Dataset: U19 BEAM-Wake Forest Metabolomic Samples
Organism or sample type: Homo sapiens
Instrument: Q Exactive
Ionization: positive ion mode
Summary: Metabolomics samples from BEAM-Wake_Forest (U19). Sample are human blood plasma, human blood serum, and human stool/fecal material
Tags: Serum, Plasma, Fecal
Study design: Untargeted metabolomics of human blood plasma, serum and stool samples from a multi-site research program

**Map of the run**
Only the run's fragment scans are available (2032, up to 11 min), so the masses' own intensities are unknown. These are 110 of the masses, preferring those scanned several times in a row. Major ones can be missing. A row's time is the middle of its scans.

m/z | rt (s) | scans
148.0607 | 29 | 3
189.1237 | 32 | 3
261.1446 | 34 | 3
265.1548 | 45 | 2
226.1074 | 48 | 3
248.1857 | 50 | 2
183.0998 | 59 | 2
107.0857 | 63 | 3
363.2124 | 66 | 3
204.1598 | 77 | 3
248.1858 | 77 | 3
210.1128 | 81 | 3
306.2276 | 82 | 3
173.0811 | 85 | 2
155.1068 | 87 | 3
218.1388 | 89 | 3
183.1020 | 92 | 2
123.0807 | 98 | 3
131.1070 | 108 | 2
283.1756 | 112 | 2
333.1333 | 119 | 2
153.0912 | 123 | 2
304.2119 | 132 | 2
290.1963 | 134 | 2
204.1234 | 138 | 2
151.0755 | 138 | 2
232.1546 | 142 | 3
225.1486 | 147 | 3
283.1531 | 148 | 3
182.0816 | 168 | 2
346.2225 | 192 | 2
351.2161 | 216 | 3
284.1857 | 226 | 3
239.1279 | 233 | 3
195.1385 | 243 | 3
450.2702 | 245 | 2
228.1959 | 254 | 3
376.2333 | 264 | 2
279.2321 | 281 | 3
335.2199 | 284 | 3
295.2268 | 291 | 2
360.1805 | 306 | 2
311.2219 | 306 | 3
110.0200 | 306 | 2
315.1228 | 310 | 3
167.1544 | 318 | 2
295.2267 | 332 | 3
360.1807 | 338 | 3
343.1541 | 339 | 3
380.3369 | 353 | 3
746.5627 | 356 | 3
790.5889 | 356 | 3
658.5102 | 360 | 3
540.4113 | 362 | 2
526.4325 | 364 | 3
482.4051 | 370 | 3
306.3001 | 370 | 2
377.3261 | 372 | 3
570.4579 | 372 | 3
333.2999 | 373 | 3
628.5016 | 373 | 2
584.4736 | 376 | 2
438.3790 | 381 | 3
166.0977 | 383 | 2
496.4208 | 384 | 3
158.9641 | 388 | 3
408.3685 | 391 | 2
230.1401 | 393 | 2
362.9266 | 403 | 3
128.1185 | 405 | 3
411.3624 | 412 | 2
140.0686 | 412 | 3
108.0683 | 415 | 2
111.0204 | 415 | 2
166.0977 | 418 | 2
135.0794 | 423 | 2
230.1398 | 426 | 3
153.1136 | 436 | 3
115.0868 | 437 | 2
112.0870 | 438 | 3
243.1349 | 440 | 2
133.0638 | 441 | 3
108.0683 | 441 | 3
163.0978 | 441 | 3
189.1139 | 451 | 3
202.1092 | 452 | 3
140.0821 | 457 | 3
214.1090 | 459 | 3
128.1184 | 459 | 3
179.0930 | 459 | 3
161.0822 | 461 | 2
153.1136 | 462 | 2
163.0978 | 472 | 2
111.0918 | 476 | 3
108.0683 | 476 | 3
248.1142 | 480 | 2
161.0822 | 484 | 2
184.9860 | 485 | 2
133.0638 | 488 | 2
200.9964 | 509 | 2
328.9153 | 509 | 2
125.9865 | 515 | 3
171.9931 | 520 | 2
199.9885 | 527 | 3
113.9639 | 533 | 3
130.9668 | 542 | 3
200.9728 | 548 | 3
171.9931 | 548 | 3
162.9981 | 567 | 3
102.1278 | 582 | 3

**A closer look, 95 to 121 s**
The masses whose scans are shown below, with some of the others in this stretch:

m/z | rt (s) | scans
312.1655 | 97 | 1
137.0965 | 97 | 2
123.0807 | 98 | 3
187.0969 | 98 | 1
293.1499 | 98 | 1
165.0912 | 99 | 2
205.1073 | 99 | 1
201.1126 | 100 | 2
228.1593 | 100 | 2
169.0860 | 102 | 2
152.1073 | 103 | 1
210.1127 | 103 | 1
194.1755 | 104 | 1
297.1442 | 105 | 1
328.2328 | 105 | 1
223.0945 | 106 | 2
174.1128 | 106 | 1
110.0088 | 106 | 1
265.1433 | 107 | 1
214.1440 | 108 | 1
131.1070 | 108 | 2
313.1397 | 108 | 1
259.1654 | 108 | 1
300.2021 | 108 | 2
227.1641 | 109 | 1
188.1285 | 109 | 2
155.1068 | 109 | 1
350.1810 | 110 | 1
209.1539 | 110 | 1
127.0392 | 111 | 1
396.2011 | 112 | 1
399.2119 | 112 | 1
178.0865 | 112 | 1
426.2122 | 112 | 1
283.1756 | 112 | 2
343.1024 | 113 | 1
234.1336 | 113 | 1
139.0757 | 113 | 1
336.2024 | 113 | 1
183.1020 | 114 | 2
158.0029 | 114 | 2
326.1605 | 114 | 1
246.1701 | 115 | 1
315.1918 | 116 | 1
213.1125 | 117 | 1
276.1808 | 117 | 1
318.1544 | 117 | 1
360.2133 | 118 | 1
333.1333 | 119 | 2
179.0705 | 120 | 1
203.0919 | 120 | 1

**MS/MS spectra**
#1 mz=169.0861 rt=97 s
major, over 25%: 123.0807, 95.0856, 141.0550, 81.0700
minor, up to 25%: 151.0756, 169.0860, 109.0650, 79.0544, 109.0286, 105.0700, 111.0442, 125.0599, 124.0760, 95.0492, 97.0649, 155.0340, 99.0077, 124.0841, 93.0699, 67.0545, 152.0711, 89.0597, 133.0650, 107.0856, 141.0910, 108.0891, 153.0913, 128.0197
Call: The ion is C9H13O3+. Estimated probability 1.00.
Peak assignments:
- 67.0545: C5H7+
- 79.0544: C6H7+ loss of C3H6O3
- 81.0700: C6H9+ loss of C3H4O3
- 89.0597: C4H9O2+ loss of C5H4O
- 93.0699: C7H9+ loss of C2H4O3
- 95.0492: C6H7O+ loss of C3H6O2
- 95.0856: C7H11+ loss of C2H2O3
- 97.0649: C6H9O+ loss of C3H4O2
- 99.0077: C4H3O3+ loss of C5H10
- 105.0700: C8H9+ loss of CH2O2 + H2O
- 107.0856: C8H11+ loss of CH2O3
- 109.0286: C6H5O2+ loss of C3H8O
- 109.0650: C7H9O+ loss of C2H4O2
- 111.0442: C6H7O2+ loss of C3H6O
- 123.0807: C8H11O+ loss of CH2O2
- 125.0599: C7H9O2+ loss of C2H4O
- 133.0650: C9H9O+ loss of 2 H2O
- 141.0550: C7H9O3+ loss of C2H4
- 141.0910: C8H13O2+ loss of CO
- 151.0756: C9H11O2+ loss of H2O
- 169.0860: C9H13O3+ precursor

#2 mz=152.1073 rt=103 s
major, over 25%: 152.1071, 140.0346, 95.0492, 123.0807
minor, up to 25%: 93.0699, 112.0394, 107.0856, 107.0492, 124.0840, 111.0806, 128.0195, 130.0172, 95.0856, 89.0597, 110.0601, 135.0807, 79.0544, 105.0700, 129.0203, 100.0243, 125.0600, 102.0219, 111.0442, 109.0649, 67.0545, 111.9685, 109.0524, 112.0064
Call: C9H14NO+; most likely C9H13NO as [M+H]+. No structure assigned. Estimated probability 0.87.
Peak assignments:
- 67.0545: C5H7+ loss of C4H7NO
- 79.0544: C6H7+ loss of C3H7NO
- 93.0699: C7H9+ loss of C2H5NO
- 95.0492: C6H7O+ loss of C3H7N
- 95.0856: C7H11+ loss of C2H3NO
- 105.0700: C8H9+ loss of CH5NO
- 107.0492: C7H7O+ loss of C2H7N
- 107.0856: C8H11+ loss of CH3NO
- 109.0649: C7H9O+ loss of C2H5N
- 110.0601: C6H8NO+ loss of C3H6
- 111.0806: C7H11O+ loss of C2H3N
- 123.0807: C8H11O+ loss of CH3N
- 135.0807: C9H11O+ loss of NH3
- 152.1071: C9H14NO+ precursor

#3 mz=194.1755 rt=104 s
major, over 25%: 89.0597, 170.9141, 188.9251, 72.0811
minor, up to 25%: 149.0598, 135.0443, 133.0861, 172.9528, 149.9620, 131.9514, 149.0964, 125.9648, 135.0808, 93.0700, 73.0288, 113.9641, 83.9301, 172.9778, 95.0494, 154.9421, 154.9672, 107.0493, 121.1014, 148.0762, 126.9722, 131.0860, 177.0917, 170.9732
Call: Ion formula probably C9H24NO3+. The call may need more than this one scan.

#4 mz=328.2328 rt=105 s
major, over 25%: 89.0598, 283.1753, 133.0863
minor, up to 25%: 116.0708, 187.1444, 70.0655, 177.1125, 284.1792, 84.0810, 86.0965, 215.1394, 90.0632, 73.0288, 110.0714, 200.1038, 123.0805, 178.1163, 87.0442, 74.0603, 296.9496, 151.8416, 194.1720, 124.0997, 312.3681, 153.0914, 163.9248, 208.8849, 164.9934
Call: Ion formula probably C14H34NO7+. Estimated probability 0.70.
Peak assignments:
- 73.0288: C3H5O2+
- 87.0442: C4H7O2+
- 89.0598: C4H9O2+
- 123.0805: C8H11O+
- 133.0863: C6H13O3+
- 153.0914: C9H13O2+
- 177.1125: C8H17O4+
- 283.1753: C12H27O7+ loss of C2H7N

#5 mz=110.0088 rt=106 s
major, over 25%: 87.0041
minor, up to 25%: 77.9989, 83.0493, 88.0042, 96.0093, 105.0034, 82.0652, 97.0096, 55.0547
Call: Likely magnesium adduct ion: MgC3H4NO2+. Estimated probability 0.94.

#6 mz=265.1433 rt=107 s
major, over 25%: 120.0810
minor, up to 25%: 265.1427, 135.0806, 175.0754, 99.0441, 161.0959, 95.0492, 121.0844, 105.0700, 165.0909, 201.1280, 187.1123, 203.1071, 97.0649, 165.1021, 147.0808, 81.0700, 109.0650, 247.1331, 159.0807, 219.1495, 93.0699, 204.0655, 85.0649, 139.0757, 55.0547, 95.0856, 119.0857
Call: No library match. Formula: undetermined. By mass alone: 161.0959 C11H13O+, 139.0757 C8H11O2+, 135.0806 C9H11O+, 120.0810 C8H10N+, 119.0857 C9H11+, 109.0650 C7H9O+, 105.0700 C8H9+, 99.0441 C5H7O2+, 97.0649 C6H9O+, 95.0856 C7H11+, 95.0492 C6H7O+, 93.0699 C7H9+, 85.0649 C5H9O+, 81.0700 C6H9+, 55.0547 C4H7+.

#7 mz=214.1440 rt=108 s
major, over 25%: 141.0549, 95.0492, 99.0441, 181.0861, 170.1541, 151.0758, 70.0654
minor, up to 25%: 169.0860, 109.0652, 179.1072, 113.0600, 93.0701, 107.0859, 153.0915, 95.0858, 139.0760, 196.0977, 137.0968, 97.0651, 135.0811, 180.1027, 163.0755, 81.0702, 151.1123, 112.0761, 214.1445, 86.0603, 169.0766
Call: Ion formula probably C11H20NO3+. Estimated probability 0.88.
Peak assignments:
- 81.0702: C6H9+
- 93.0701: C7H9+
- 95.0492: C6H7O+
- 95.0858: C7H11+
- 97.0651: C6H9O+
- 99.0441: C5H7O2+
- 107.0859: C8H11+
- 109.0652: C7H9O+
- 113.0600: C6H9O2+
- 135.0811: C9H11O+
- 137.0968: C9H13O+ loss of C2H7NO2
- 139.0760: C8H11O2+ loss of C3H9NO
- 141.0549: C7H9O3+ loss of C4H11N
- 151.0758: C9H11O2+
- 151.1123: C10H15O+ loss of CH5NO2
- 153.0915: C9H13O2+ loss of C2H7NO
- 169.0860: C9H13O3+ loss of C2H7N
- 170.1541: C10H20NO+ loss of CO2
- 179.1072: C11H15O2+ loss of H2O + NH3
- 180.1027: C10H14NO2+
- 214.1445: C11H20NO3+ precursor

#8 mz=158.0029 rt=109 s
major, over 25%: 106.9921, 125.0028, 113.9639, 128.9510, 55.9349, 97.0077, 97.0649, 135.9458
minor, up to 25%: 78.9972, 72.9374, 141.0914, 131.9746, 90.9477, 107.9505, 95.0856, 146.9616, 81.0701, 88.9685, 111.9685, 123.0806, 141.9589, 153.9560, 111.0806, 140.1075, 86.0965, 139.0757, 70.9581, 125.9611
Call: Likely iron adduct ion: FeC5H10O2+. Estimated probability 0.97.

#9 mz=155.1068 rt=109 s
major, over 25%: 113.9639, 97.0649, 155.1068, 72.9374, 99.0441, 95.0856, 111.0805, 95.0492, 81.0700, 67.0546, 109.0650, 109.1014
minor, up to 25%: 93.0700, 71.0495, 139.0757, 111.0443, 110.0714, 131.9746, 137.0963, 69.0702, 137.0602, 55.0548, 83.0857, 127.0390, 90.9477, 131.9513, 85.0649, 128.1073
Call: C9H15O2+; most likely C9H14O2 as [M+H]+. No structure assigned. Estimated probability 0.95.
Peak assignments:
- 55.0548: C4H7+
- 67.0546: C5H7+ loss of C4H8O2
- 69.0702: C5H9+ loss of C4H6O2
- 71.0495: C4H7O+ loss of C5H8O
- 81.0700: C6H9+ loss of C3H6O2
- 83.0857: C6H11+ loss of C3H4O2
- 85.0649: C5H9O+ loss of C4H6O
- 93.0700: C7H9+ loss of C2H6O2
- 95.0492: C6H7O+ loss of C3H8O
- 95.0856: C7H11+ loss of C2H4O2
- 97.0649: C6H9O+ loss of C3H6O
- 99.0441: C5H7O2+ loss of C4H8
- 109.0650: C7H9O+ loss of C2H6O
- 109.1014: C8H13+ loss of CH2O2
- 111.0443: C6H7O2+ loss of C3H8
- 111.0805: C7H11O+ loss of C2H4O
- 137.0963: C9H13O+ loss of H2O
- 139.0757: C8H11O2+ loss of CH4
- 155.1068: C9H15O2+ precursor

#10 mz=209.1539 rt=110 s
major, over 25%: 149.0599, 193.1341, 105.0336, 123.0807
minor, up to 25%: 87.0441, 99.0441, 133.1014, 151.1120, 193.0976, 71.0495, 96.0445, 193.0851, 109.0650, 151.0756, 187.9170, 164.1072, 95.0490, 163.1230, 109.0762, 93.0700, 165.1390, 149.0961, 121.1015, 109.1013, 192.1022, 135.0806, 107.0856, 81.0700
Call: C13H21O2+; most likely C13H20O2 as [M+H]+. No structure assigned.

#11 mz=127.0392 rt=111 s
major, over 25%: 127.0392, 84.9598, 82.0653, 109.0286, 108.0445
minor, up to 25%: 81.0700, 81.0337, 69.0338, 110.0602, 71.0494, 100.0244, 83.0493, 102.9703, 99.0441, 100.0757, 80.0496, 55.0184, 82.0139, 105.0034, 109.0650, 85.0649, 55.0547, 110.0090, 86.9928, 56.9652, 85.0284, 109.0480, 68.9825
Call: The ion is C6H7O3+.

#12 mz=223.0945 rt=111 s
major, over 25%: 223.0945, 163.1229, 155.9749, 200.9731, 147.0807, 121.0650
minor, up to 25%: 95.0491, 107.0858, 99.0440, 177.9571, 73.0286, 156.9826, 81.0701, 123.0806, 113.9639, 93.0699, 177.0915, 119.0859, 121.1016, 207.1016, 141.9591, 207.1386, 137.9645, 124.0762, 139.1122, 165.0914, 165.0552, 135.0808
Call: C10H16NaO4+; most likely C10H16O4 as [M+Na]+. No structure assigned. A better scan would help confirm this. Estimated probability 0.72.
Peak assignments:
- 73.0286: C3H5O2+
- 81.0701: C6H9+
- 93.0699: C7H9+
- 95.0491: C6H7O+
- 99.0440: C5H7O2+
- 107.0858: C8H11+
- 119.0859: C9H11+
- 121.0650: C8H9O+
- 121.1016: C9H13+
- 123.0806: C8H11O+
- 135.0808: C9H11O+
- 139.1122: C9H15O+ loss of CHNaO3
- 147.0807: C10H11O+
- 165.0914: C10H13O2+
- 223.0945: C10H16NaO4+ precursor

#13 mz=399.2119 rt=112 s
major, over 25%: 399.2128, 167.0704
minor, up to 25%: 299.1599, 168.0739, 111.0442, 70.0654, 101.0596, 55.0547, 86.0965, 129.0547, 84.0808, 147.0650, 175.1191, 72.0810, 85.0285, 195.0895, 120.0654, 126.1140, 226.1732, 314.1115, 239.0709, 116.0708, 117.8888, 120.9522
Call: Ion formula probably C19H31N2O7+. Estimated probability 0.51.
Peak assignments:
- 55.0547: C4H7+
- 70.0654: C4H8N+
- 72.0810: C4H10N+
- 84.0808: C5H10N+
- 85.0285: C4H5O2+
- 86.0965: C5H12N+
- 101.0596: C5H9O2+
- 111.0442: C6H7O2+
- 116.0708: C5H10NO2+
- 120.0654: C4H10NO3+
- 129.0547: C6H9O3+
- 147.0650: C6H11O4+
- 167.0704: C9H11O3+
- 299.1599: C14H23N2O5+
- 399.2128: C19H31N2O7+ precursor

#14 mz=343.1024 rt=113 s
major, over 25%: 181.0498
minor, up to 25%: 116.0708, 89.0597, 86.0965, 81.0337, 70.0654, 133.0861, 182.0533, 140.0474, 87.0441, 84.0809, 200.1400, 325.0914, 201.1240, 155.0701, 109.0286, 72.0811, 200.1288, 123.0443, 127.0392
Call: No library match. Formula: undetermined. Mass differences fit C6H10O5 to 181.0498. By mass alone: 155.0701 C8H11O3+, 133.0861 C6H13O3+, 116.0708 C5H10NO2+, 89.0597 C4H9O2+, 87.0441 C4H7O2+, 86.0965 C5H12N+, 84.0809 C5H10N+, 81.0337 C5H5O+, 70.0654 C4H8N+.

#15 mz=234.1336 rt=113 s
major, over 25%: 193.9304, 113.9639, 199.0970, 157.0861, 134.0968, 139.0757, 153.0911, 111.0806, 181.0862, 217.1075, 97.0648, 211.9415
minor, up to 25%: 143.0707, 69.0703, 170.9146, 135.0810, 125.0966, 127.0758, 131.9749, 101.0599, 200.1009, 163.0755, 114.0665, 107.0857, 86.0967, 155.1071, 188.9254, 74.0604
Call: The ion is C10H20NO5+. Estimated probability 1.00.
Peak assignments:
- 69.0703: C5H9+
- 97.0648: C6H9O+
- 101.0599: C5H9O2+
- 107.0857: C8H11+
- 111.0806: C7H11O+
- 125.0966: C8H13O+
- 127.0758: C7H11O2+
- 135.0810: C9H11O+
- 139.0757: C8H11O2+
- 143.0707: C7H11O3+ loss of C3H9NO2
- 153.0911: C9H13O2+
- 155.1071: C9H15O2+ loss of CH5NO3
- 157.0861: C8H13O3+ loss of C2H7NO2
- 163.0755: C10H11O2+
- 181.0862: C10H13O3+ loss of 2 H2O + NH3
- 199.0970: C10H15O4+ loss of H2O + NH3
- 217.1075: C10H17O5+ loss of NH3

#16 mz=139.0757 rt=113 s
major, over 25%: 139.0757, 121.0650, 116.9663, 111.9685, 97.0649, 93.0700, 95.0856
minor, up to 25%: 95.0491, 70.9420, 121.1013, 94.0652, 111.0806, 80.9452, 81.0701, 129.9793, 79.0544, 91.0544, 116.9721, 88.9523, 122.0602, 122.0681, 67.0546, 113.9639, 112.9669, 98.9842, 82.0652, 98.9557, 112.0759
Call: C8H11O2+; most likely C8H10O2 as [M+H]+. No structure assigned. A better scan would help confirm this. Estimated probability 0.77.
Peak assignments:
- 67.0546: C5H7+ loss of C3H4O2
- 79.0544: C6H7+ loss of C2H4O2
- 81.0701: C6H9+ loss of C2H2O2
- 91.0544: C7H7+ loss of CH4O2
- 93.0700: C7H9+ loss of CH2O2
- 95.0491: C6H7O+ loss of C2H4O
- 95.0856: C7H11+ loss of CO2
- 97.0649: C6H9O+ loss of C2H2O
- 111.0806: C7H11O+ loss of CO
- 121.0650: C8H9O+ loss of H2O
- 139.0757: C8H11O2+ precursor

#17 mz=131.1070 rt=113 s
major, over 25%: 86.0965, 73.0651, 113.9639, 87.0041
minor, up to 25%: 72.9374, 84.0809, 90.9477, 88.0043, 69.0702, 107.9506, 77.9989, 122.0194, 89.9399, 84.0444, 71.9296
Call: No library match. Formula: undetermined. By mass alone: 86.0965 C5H12N+, 84.0809 C5H10N+, 73.0651 C4H9O+, 69.0702 C5H9+.

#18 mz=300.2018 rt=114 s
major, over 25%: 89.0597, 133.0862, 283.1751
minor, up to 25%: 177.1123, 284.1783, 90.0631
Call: Likely Hexaethylene glycol, OCCOCCOCCOCCOCCOCCO (C12H26O7, [M+NH4]+). Estimated probability 0.71. Class: Organooxygen compounds.
Ranked candidates for C12H26O7 [M+NH4]+:
- Hexaethylene glycol, OCCOCCOCCOCCOCCOCCO, p=0.71
- something else, p=0.29
Peak assignments:
- 89.0597: C4H9O2+ from *CCOCCO
- 133.0862: C6H13O3+ from *CCOCCOCCO
- 283.1751: C12H27O7+ loss of NH3

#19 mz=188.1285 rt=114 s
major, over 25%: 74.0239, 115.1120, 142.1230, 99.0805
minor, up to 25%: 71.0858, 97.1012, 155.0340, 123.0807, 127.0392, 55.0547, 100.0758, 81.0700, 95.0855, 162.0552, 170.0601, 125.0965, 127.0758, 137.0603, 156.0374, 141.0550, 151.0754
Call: Tentatively 2-amino-4-oxononanoic acid, CCCCCC(=O)CC(N)C(=O)O (C9H17NO3, [M+H]+). Estimated probability 0.68. Class: Carboxylic acids and derivatives.
Ranked candidates for C9H17NO3 [M+H]+:
- 2-amino-4-oxononanoic acid, CCCCCC(=O)CC(N)C(=O)O, p=0.68
- something else, p=0.32
Peak assignments:
- 55.0547: C4H7+
- 71.0858: C5H11+
- 74.0239: C2H4NO2+
- 81.0700: C6H9+
- 95.0855: C7H11+ loss of C2H7NO3
- 97.1012: C7H13+ loss of C2H5NO3
- 99.0805: C6H11O+ loss of C3H7NO2
- 100.0758: C5H10NO+ loss of C4H8O2
- 115.1120: C7H15O+ loss of C2H3NO2
- 123.0807: C8H11O+
- 125.0965: C8H13O+ loss of CH5NO2
- 127.0758: C7H11O2+ loss of C2H7NO
- 142.1230: C8H16NO+ loss of CH2O2

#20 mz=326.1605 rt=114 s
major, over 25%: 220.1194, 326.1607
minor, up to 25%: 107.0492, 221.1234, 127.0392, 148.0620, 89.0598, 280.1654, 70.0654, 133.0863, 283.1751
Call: Ion formula probably C17H20N5O2+. Estimated probability 0.67.
Ranked candidates for C17H19N5O2 [M+H]+:
- 4-[[[9-(oxan-2-yl)purin-6-yl]amino]methyl]phenol, Oc1ccc(CNc2ncnc3c2ncn3C2CCCCO2)cc1, p=0.43
- 2-[[[9-(oxan-2-yl)purin-6-yl]amino]methyl]phenol, Oc1ccccc1CNc1ncnc2c1ncn2C1CCCCO1, p=0.03
- something else, p=0.54
Peak assignments:
- 70.0654: C4H8N+
- 107.0492: C7H7O+
- 148.0620: C6H6N5+
- 220.1194: C10H14N5O+
- 326.1607: C17H20N5O2+ precursor

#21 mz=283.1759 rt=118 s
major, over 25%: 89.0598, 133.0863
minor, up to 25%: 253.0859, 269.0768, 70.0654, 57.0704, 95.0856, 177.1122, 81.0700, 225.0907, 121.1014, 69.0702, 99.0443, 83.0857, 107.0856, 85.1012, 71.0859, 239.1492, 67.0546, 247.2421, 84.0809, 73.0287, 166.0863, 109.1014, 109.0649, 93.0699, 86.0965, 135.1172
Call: Elutes with scan 18, and the two masses fit one molecule, C12H26O7, as [M+NH4]+ there and [M+H]+ here. From this scan alone: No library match. Formula: undetermined. By mass alone: 133.0863 C6H13O3+, 89.0598 C4H9O2+, 86.0965 C5H12N+, 85.1012 C6H13+, 84.0809 C5H10N+, 83.0857 C6H11+, 81.0700 C6H9+, 73.0287 C3H5O2+, 71.0859 C5H11+, 70.0654 C4H8N+, 69.0702 C5H9+, 67.0546 C5H7+, 57.0704 C4H9+.

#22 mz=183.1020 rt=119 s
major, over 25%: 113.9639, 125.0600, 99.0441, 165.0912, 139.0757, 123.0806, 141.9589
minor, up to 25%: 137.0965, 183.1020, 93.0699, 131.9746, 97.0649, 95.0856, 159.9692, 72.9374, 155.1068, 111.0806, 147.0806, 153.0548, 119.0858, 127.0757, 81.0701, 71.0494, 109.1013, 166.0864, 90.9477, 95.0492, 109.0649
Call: C10H15O3+; most likely C10H14O3 as [M+H]+. No structure assigned. Estimated probability 0.80.
Peak assignments:
- 71.0494: C4H7O+
- 81.0701: C6H9+
- 93.0699: C7H9+ loss of C3H6O3
- 95.0492: C6H7O+ loss of C4H8O2
- 95.0856: C7H11+ loss of C3H4O3
- 97.0649: C6H9O+ loss of C4H6O2
- 99.0441: C5H7O2+ loss of C5H8O
- 109.0649: C7H9O+ loss of C3H6O2
- 109.1013: C8H13+ loss of C2H2O3
- 111.0806: C7H11O+ loss of C3H4O2
- 119.0858: C9H11+ loss of CH2O2 + H2O
- 123.0806: C8H11O+ loss of C2H4O2
- 125.0600: C7H9O2+ loss of C3H6O
- 127.0757: C7H11O2+ loss of C3H4O
- 137.0965: C9H13O+ loss of CH2O2
- 139.0757: C8H11O2+ loss of C2H4O
- 147.0806: C10H11O+ loss of 2 H2O
- 153.0548: C8H9O3+ loss of C2H6
- 155.1068: C9H15O2+ loss of CO
- 165.0912: C10H13O2+ loss of H2O
- 183.1020: C10H15O3+ precursor

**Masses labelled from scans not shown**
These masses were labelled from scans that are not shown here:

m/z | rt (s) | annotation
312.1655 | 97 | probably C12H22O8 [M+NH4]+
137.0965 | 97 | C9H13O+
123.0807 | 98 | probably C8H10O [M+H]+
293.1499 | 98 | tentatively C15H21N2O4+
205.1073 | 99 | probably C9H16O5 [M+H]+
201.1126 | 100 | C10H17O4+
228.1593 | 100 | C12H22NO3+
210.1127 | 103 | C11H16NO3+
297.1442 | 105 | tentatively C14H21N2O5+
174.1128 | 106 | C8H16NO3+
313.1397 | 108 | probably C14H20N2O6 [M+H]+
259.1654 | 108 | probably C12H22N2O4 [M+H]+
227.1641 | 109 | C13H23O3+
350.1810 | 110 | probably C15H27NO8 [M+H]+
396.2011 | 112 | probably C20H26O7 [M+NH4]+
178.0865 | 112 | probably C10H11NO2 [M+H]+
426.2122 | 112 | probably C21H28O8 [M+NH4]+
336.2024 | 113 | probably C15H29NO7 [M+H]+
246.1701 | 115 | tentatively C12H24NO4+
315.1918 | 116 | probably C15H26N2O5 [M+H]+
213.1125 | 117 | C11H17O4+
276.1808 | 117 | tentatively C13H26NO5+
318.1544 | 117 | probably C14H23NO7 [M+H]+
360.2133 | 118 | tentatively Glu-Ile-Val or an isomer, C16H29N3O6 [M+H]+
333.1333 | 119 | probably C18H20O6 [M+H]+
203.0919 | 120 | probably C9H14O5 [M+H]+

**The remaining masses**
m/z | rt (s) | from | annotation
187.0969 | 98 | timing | probably [M+H-H2O]+ of the molecule that gives 205.1073 (C9H16O5)
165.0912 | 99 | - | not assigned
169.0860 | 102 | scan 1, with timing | probably [M+H-2H2O]+ of the molecule that gives 205.1073 (C9H16O5)
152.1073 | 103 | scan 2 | probably C9H13NO [M+H]+
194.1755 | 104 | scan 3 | tentatively C9H24NO3+
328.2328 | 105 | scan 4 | tentatively C14H34NO7+
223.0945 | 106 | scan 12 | probably C10H16O4 [M+Na]+
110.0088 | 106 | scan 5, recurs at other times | probably a magnesium adduct ion (perhaps background, or a peak's tail)
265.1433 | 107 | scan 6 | not assigned
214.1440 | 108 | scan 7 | tentatively C11H20NO3+
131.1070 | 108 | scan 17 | not assigned
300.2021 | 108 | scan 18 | likely Hexaethylene glycol, C12H26O7 [M+NH4]+, usually a lab contaminant
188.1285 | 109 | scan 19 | tentatively 2-amino-4-oxononanoic acid, C9H17NO3 [M+H]+
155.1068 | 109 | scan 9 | probably C9H14O2 [M+H]+
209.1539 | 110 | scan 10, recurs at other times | probably C13H20O2 [M+H]+ (perhaps background, or a peak's tail)
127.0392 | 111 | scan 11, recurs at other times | probably C6H7O3+ (perhaps background, or a peak's tail)
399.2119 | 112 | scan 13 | tentatively C19H31N2O7+
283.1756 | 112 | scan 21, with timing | probably [M+H]+ of the molecule that gives 300.2021 (likely Hexaethylene glycol), usually a lab contaminant
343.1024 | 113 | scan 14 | not assigned
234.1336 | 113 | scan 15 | C10H20NO5+
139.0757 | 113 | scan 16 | probably C8H10O2 [M+H]+
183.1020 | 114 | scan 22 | probably C10H14O3 [M+H]+
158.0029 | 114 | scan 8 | probably an iron adduct ion
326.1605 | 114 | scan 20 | tentatively C17H20N5O2+
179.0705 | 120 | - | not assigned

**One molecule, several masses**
- At 99 s, 3 masses probably come from one molecule, C9H16O5: 205.1073 [M+H]+, 187.0969 [M+H-H2O]+ and 169.0860 [M+H-2H2O]+.
- At 108 s, 2 masses probably come from one molecule, likely Hexaethylene glycol (C12H26O7), usually a lab contaminant: 300.2021 [M+NH4]+ and 283.1756 [M+H]+.